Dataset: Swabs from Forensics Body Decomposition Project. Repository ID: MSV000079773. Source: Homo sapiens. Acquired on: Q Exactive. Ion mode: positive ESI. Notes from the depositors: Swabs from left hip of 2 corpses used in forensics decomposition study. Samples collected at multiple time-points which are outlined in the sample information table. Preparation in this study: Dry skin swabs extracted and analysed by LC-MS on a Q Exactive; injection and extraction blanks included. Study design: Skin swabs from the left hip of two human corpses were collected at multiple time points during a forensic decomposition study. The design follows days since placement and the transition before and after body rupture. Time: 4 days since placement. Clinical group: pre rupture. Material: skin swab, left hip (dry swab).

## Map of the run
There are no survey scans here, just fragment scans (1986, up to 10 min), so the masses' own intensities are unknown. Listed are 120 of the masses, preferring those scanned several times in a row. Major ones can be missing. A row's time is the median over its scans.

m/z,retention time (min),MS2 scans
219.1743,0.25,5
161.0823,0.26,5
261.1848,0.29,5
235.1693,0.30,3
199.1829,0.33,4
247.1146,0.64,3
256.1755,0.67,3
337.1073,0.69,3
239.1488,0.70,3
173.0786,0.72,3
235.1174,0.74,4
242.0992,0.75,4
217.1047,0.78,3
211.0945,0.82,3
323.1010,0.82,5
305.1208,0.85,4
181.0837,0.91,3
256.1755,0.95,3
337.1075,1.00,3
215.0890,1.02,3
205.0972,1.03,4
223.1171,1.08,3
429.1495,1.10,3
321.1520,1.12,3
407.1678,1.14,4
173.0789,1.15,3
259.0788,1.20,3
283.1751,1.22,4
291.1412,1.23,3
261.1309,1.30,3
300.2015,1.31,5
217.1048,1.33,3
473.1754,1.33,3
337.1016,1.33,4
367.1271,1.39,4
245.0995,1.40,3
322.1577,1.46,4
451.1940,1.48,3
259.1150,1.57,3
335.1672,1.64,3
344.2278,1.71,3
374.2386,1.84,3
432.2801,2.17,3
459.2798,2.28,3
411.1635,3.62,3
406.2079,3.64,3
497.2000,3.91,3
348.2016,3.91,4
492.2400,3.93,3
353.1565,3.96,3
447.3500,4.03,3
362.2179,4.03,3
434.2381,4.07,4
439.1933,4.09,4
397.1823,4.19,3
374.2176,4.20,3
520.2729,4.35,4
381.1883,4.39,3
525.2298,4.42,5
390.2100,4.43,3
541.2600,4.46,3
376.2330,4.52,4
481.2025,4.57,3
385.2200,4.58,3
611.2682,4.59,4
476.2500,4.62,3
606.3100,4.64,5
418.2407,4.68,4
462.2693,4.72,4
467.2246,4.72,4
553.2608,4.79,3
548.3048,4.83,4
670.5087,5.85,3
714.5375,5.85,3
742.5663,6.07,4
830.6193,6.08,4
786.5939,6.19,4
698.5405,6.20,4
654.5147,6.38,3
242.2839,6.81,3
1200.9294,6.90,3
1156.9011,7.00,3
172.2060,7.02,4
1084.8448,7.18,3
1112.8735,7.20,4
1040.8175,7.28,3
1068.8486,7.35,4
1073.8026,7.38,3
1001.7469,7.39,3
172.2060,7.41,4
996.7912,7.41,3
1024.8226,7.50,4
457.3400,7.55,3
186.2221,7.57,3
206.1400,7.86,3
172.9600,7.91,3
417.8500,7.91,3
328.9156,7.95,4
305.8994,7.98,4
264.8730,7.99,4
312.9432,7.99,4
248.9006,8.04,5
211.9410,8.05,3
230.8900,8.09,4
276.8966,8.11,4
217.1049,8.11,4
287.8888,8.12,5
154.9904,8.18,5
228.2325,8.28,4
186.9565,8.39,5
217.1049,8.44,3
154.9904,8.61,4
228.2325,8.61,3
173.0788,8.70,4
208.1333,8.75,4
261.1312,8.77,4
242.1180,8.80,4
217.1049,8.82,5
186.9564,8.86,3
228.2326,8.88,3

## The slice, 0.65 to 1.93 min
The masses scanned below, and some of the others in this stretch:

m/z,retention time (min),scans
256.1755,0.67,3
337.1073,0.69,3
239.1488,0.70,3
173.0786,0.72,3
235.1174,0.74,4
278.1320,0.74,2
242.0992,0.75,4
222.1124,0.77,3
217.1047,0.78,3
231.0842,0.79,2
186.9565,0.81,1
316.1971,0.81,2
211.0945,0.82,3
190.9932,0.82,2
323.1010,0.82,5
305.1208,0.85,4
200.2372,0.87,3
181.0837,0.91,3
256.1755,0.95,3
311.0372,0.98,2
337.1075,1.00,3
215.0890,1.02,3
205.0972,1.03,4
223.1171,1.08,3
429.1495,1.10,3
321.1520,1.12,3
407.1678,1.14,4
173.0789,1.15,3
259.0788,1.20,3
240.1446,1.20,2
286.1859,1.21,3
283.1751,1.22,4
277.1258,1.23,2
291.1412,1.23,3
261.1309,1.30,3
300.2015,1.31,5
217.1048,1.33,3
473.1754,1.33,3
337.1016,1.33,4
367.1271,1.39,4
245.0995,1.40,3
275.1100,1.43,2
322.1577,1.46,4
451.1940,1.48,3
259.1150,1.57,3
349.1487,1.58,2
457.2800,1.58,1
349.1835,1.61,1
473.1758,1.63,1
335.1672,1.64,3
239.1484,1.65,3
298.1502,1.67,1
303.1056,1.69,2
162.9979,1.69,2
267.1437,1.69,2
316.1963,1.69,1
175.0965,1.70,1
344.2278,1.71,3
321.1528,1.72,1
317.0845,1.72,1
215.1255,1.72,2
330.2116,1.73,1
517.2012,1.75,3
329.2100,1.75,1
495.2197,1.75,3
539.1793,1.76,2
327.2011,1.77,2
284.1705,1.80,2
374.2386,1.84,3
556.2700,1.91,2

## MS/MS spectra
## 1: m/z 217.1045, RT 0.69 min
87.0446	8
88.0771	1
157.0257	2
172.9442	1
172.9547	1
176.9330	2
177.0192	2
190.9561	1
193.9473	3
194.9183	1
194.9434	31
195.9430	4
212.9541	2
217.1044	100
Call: Likely inorganic or metal-containing ion.

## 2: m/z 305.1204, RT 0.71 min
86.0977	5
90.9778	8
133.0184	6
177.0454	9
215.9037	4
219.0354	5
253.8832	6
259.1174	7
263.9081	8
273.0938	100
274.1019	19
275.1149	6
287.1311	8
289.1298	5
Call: Losses from the precursor: CH4O to 273.0938. Candidate ion formulas, none certain: C17H21O3S+ 0.27.

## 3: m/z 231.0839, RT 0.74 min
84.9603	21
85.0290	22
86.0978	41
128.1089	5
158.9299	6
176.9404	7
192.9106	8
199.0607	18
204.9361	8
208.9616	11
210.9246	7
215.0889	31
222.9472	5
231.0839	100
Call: No annotation.

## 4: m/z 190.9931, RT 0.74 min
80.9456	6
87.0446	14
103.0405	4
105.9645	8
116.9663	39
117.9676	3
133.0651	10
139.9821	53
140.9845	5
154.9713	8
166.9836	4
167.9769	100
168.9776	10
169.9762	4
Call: Likely inorganic or metal-containing ion.

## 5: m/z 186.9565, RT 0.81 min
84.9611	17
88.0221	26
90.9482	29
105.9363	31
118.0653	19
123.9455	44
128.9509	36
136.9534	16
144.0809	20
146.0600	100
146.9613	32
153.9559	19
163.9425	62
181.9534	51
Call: Likely inorganic or metal-containing ion.

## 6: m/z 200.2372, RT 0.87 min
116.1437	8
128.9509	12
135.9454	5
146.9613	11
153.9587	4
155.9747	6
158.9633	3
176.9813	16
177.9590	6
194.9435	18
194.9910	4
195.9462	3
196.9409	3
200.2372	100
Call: Likely inorganic or metal-containing ion.

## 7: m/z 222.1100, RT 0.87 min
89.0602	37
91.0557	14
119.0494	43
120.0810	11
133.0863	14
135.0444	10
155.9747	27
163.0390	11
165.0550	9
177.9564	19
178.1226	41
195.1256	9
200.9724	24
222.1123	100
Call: Small ions: 89.0602 C4H9O2+. Possible markers: 89.0602 (polyethylene glycol unit).

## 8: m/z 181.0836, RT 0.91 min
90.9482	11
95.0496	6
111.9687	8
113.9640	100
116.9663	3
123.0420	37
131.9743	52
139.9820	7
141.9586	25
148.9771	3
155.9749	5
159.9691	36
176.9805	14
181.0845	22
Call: Best ion formula, uncertain: C8H14NaO3+. This ion alone may not settle the call. Much of the strong signal is not assigned to this ion.

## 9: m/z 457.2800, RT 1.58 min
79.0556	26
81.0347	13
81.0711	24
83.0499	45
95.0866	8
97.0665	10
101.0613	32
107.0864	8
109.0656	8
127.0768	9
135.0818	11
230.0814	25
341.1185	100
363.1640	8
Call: Best ion formula, uncertain: C24H41O8+. Much of the strong signal is not assigned to this ion.

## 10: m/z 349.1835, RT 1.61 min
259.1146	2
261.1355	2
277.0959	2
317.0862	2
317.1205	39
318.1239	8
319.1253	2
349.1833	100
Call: Composition C14H30NaO8+; not identified further. This ion alone may not settle the call.

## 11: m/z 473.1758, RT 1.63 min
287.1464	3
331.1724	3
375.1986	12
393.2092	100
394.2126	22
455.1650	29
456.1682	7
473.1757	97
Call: Likely formula C16H35O12P ([M+Na]+, ion C16H35NaO12P+).
Peak assignments: m/z 375.1986 C16H32NaO8+ (loss of H3PO4) | m/z 393.2092 C16H34NaO9+ (loss of HPO3) | m/z 455.1650 C16H33NaO11P+ (loss of H2O) | m/z 473.1757 C16H35NaO12P+ (precursor)
Structure candidates for C16H35O12P [M+Na]+, most likely first: 0.19 O=P(O)(O)OCCOCCOCCOCCOCCOCCOCCOCCO (in silico) | 0.81 none of these

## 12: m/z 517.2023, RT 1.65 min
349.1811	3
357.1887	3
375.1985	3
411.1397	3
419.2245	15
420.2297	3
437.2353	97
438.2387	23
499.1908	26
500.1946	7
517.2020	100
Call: Likely formula C18H39O13P ([M+Na]+, ion C18H39NaO13P+). Class: Organic phosphoric acids and derivatives.
Peak assignments: m/z 419.2245 C18H36NaO9+ (loss of H3PO4) | m/z 437.2353 C18H38NaO10+ (loss of HPO3) | m/z 499.1908 C18H37NaO12P+ (loss of H2O) | m/z 517.2020 C18H39NaO13P+ (precursor)
Structure candidates for C18H39O13P [M+Na]+, most likely first: 0.16 O=P(O)(O)OCCOCCOCCOCCOCCOCCOCCOCCOCCO (in silico) | 0.84 none of these

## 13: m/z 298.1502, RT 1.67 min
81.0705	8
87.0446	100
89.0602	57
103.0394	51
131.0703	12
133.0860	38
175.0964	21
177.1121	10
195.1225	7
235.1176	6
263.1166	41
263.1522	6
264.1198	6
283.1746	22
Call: Best ion formula, uncertain: C11H24NO8+. The call may need more than this one scan.
Peak assignments: m/z 81.0705 C6H9+ | m/z 87.0446 C4H7O2+ | m/z 89.0602 C4H9O2+ | m/z 103.0394 C4H7O3+ | m/z 131.0703 C6H11O3+ | m/z 175.0964 C8H15O4+ | m/z 195.1225 C8H19O5+ | m/z 235.1176 C10H19O6+ (loss of CH5NO2)
Structure candidates for C11H20O8 [M+NH4]+, most likely first: 0.10 O=COCCOCCOCCOCCOCC(=O)O (in silico) | 0.90 none of these

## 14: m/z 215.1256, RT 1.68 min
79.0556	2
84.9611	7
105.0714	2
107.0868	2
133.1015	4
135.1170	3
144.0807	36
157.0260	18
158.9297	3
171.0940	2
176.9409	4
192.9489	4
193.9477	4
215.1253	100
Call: Best ion formula, uncertain: C9H20NaO4+. The call may need more than this one scan.

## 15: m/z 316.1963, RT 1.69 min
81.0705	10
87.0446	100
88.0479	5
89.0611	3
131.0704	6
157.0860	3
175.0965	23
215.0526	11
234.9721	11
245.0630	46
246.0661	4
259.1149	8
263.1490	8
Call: Small ions: 87.0446 C4H7O2+, 81.0705 C6H9+.

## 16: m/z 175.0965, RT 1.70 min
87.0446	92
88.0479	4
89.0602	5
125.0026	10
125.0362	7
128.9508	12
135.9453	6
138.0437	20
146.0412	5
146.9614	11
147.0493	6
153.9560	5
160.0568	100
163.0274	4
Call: Likely formula C8H14O4 ([M+H]+, ion C8H15O4+). Much of the strong signal is not assigned to this ion.

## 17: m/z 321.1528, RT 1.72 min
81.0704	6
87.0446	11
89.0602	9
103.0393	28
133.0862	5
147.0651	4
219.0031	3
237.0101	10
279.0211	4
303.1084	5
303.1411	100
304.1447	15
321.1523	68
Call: Small ions: 103.0393 C4H7O3+, 89.0602 C4H9O2+, 87.0446 C4H7O2+, 81.0704 C6H9+.

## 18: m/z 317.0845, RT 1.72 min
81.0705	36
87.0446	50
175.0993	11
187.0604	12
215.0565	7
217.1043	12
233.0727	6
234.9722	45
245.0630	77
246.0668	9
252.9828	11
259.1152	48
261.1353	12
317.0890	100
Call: Small ions: 87.0446 C4H7O2+, 81.0705 C6H9+.

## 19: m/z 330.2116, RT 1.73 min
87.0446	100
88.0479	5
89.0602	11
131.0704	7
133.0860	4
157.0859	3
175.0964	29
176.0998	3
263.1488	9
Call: Small ions: 89.0602 C4H9O2+, 87.0446 C4H7O2+.

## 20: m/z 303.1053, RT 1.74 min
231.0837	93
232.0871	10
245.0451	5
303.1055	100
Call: Candidate ion formulas, none certain: C17H19O3S+ 0.24.

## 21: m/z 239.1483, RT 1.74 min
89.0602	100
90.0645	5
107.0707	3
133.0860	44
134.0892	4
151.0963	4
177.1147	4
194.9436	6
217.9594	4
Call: [M+H]+ of C10H22O6, probably pentaethylene glycol, OCCOCCOCCOCCOCCO.
Peak assignments: m/z 89.0602 C4H9O2+
Structure candidates for C10H22O6 [M+H]+, most likely first: 0.76 pentaethylene glycol, OCCOCCOCCOCCOCCO | 0.24 none of these

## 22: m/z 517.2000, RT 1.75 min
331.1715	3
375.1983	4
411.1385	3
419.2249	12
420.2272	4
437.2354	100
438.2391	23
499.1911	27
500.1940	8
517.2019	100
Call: Likely formula C18H39O13P ([M+Na]+, ion C18H39NaO13P+).
Peak assignments: m/z 375.1983 C16H32NaO8+ | m/z 419.2249 C18H36NaO9+ (loss of H3PO4) | m/z 437.2354 C18H38NaO10+ (loss of HPO3) | m/z 499.1911 C18H37NaO12P+ (loss of H2O) | m/z 517.2019 C18H39NaO13P+ (precursor)
Structure candidates for C18H39O13P [M+Na]+, most likely first: 0.16 O=P(O)(O)OCCOCCOCCOCCOCCOCCOCCOCCOCCO (in silico) | 0.84 none of these

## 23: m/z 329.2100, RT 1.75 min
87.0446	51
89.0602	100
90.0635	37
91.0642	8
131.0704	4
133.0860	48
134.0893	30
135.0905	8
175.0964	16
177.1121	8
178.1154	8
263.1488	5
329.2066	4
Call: Small ions: 89.0602 C4H9O2+, 87.0446 C4H7O2+. Possible markers: 89.0602 (polyethylene glycol unit).

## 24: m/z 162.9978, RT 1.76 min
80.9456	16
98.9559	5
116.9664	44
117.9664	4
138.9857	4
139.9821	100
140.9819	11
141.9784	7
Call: Likely inorganic or metal-containing ion.

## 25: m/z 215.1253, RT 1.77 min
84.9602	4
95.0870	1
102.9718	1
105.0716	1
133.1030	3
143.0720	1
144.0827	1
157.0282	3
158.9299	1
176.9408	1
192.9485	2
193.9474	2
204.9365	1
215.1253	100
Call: Best ion formula, uncertain: C9H20NaO4+. The call may need more than this one scan.

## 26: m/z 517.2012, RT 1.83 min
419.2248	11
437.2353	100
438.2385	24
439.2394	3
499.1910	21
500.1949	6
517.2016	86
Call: Likely formula C18H39O13P ([M+Na]+, ion C18H39NaO13P+). Class: Organic phosphoric acids and derivatives.
Peak assignments: m/z 419.2248 C18H36NaO9+ (loss of H3PO4) | m/z 437.2353 C18H38NaO10+ (loss of HPO3) | m/z 499.1910 C18H37NaO12P+ (loss of H2O) | m/z 517.2016 C18H39NaO13P+ (precursor)
Structure candidates for C18H39O13P [M+Na]+, most likely first: 0.16 O=P(O)(O)OCCOCCOCCOCCOCCOCCOCCOCCOCCO (in silico) | 0.84 none of these

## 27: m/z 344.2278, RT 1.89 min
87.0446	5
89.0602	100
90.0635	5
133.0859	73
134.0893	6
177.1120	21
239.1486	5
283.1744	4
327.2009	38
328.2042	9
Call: [M+NH4]+ of C14H30O8, probably heptaethylene glycol, OCCOCCOCCOCCOCCOCCOCCO. Class: Organooxygen compounds.
Peak assignments: m/z 87.0446 C4H7O2+ | m/z 89.0602 C4H9O2+ | m/z 239.1486 C10H23O6+ | m/z 327.2009 C14H31O8+ (loss of NH3)
Structure candidates for C14H30O8 [M+NH4]+, most likely first: 0.82 heptaethylene glycol, OCCOCCOCCOCCOCCOCCOCCO | 0.18 none of these

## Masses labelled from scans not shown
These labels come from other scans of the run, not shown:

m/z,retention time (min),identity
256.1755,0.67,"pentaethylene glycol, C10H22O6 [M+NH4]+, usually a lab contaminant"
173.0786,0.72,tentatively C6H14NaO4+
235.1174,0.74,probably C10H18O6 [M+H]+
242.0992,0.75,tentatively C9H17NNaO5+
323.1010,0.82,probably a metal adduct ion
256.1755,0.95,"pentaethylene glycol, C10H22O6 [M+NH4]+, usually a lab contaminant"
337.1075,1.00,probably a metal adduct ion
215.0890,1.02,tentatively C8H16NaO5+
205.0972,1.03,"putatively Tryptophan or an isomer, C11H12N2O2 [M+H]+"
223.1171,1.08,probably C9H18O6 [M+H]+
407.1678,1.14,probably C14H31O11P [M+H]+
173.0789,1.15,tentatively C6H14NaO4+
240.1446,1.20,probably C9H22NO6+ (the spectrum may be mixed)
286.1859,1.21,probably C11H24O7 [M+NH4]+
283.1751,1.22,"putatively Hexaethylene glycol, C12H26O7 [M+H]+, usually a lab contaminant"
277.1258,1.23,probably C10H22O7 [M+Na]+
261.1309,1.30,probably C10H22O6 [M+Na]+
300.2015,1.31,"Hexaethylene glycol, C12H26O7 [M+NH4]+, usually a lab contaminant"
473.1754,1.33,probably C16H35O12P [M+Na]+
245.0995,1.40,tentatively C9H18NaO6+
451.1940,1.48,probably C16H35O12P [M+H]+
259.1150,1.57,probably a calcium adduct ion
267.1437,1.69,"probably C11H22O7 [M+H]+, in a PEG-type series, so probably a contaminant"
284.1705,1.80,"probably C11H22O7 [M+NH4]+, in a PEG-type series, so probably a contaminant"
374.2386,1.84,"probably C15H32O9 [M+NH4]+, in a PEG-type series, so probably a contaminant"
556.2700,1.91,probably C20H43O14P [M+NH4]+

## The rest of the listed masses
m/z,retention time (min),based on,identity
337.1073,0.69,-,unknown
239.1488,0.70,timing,"probably [M+H]+ of the molecule that gives 256.1755 (pentaethylene glycol), usually a lab contaminant"
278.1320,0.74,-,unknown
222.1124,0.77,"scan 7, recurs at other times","unknown (perhaps background, or a peak's tail)"
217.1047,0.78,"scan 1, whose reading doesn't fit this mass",unknown
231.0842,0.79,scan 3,unknown
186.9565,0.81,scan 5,probably an inorganic or metal-containing ion
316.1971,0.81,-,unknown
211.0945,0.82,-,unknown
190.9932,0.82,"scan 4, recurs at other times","probably an inorganic or metal-containing ion (perhaps background, or a peak's tail)"
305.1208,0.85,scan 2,unknown
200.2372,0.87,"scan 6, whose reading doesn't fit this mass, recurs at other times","unknown (perhaps background, or a peak's tail)"
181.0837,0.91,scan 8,tentatively C8H14NaO3+ (the spectrum may be mixed)
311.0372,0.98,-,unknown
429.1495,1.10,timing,probably [M+Na]+ of the molecule that gives 407.1678 (C14H31O11P)
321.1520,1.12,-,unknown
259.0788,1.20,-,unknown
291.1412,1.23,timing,probably [M+Na]+ of the molecule that gives 286.1859 (C11H24O7)
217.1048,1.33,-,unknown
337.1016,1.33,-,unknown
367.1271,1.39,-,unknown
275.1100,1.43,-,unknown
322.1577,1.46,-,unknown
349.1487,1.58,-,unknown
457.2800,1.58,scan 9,tentatively C24H41O8+ (the spectrum may be mixed)
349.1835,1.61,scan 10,probably C14H30NaO8+
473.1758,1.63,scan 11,"probably C16H35O12P [M+Na]+, in a PEG-type series, so probably a contaminant"
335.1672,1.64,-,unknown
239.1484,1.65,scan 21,"likely pentaethylene glycol, C10H22O6 [M+H]+, usually a lab contaminant"
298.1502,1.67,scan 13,tentatively C11H24NO8+
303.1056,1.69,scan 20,unknown
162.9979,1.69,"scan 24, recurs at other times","probably an inorganic or metal-containing ion (perhaps background, or a peak's tail)"
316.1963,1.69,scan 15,unknown
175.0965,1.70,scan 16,probably C8H14O4 [M+H]+ (the spectrum may be mixed)
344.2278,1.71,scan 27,"likely heptaethylene glycol, C14H30O8 [M+NH4]+, usually a lab contaminant"
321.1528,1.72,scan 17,unknown
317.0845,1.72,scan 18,unknown
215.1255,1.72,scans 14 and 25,tentatively C9H20NaO4+
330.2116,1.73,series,"likely an ethoxylated polymer, one of a series 44.026 Da apart in neutral mass"
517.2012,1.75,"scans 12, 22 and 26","probably C18H39O13P [M+Na]+, in a PEG-type series, so probably a contaminant"
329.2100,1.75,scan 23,unknown
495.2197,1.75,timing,"probably [M+H]+ of the molecule that gives 517.2012 (C18H39O13P), in a PEG-type series, so probably a contaminant"
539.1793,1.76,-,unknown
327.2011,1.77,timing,"probably [M+H]+ of the molecule that gives 344.2278 (likely heptaethylene glycol), usually a lab contaminant"

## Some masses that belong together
- At 0.67 min, 2 masses probably come from one molecule, pentaethylene glycol (C10H22O6), usually a lab contaminant: 256.1755 [M+NH4]+ and 239.1488 [M+H]+.
- At 1.14 min, 2 masses probably come from one molecule, C14H31O11P: 407.1678 [M+H]+ and 429.1495 [M+Na]+.
- At 1.21 min, 2 masses probably come from one molecule, C11H24O7: 286.1859 [M+NH4]+ and 291.1412 [M+Na]+.
- At 1.71 min, 2 masses probably come from one molecule, likely heptaethylene glycol (C14H30O8), usually a lab contaminant: 344.2278 [M+NH4]+ and 327.2011 [M+H]+.
- At 1.75 min, 2 masses probably come from one molecule, C18H39O13P, in a PEG-type series, so probably a contaminant: 517.2012 [M+Na]+ and 495.2197 [M+H]+.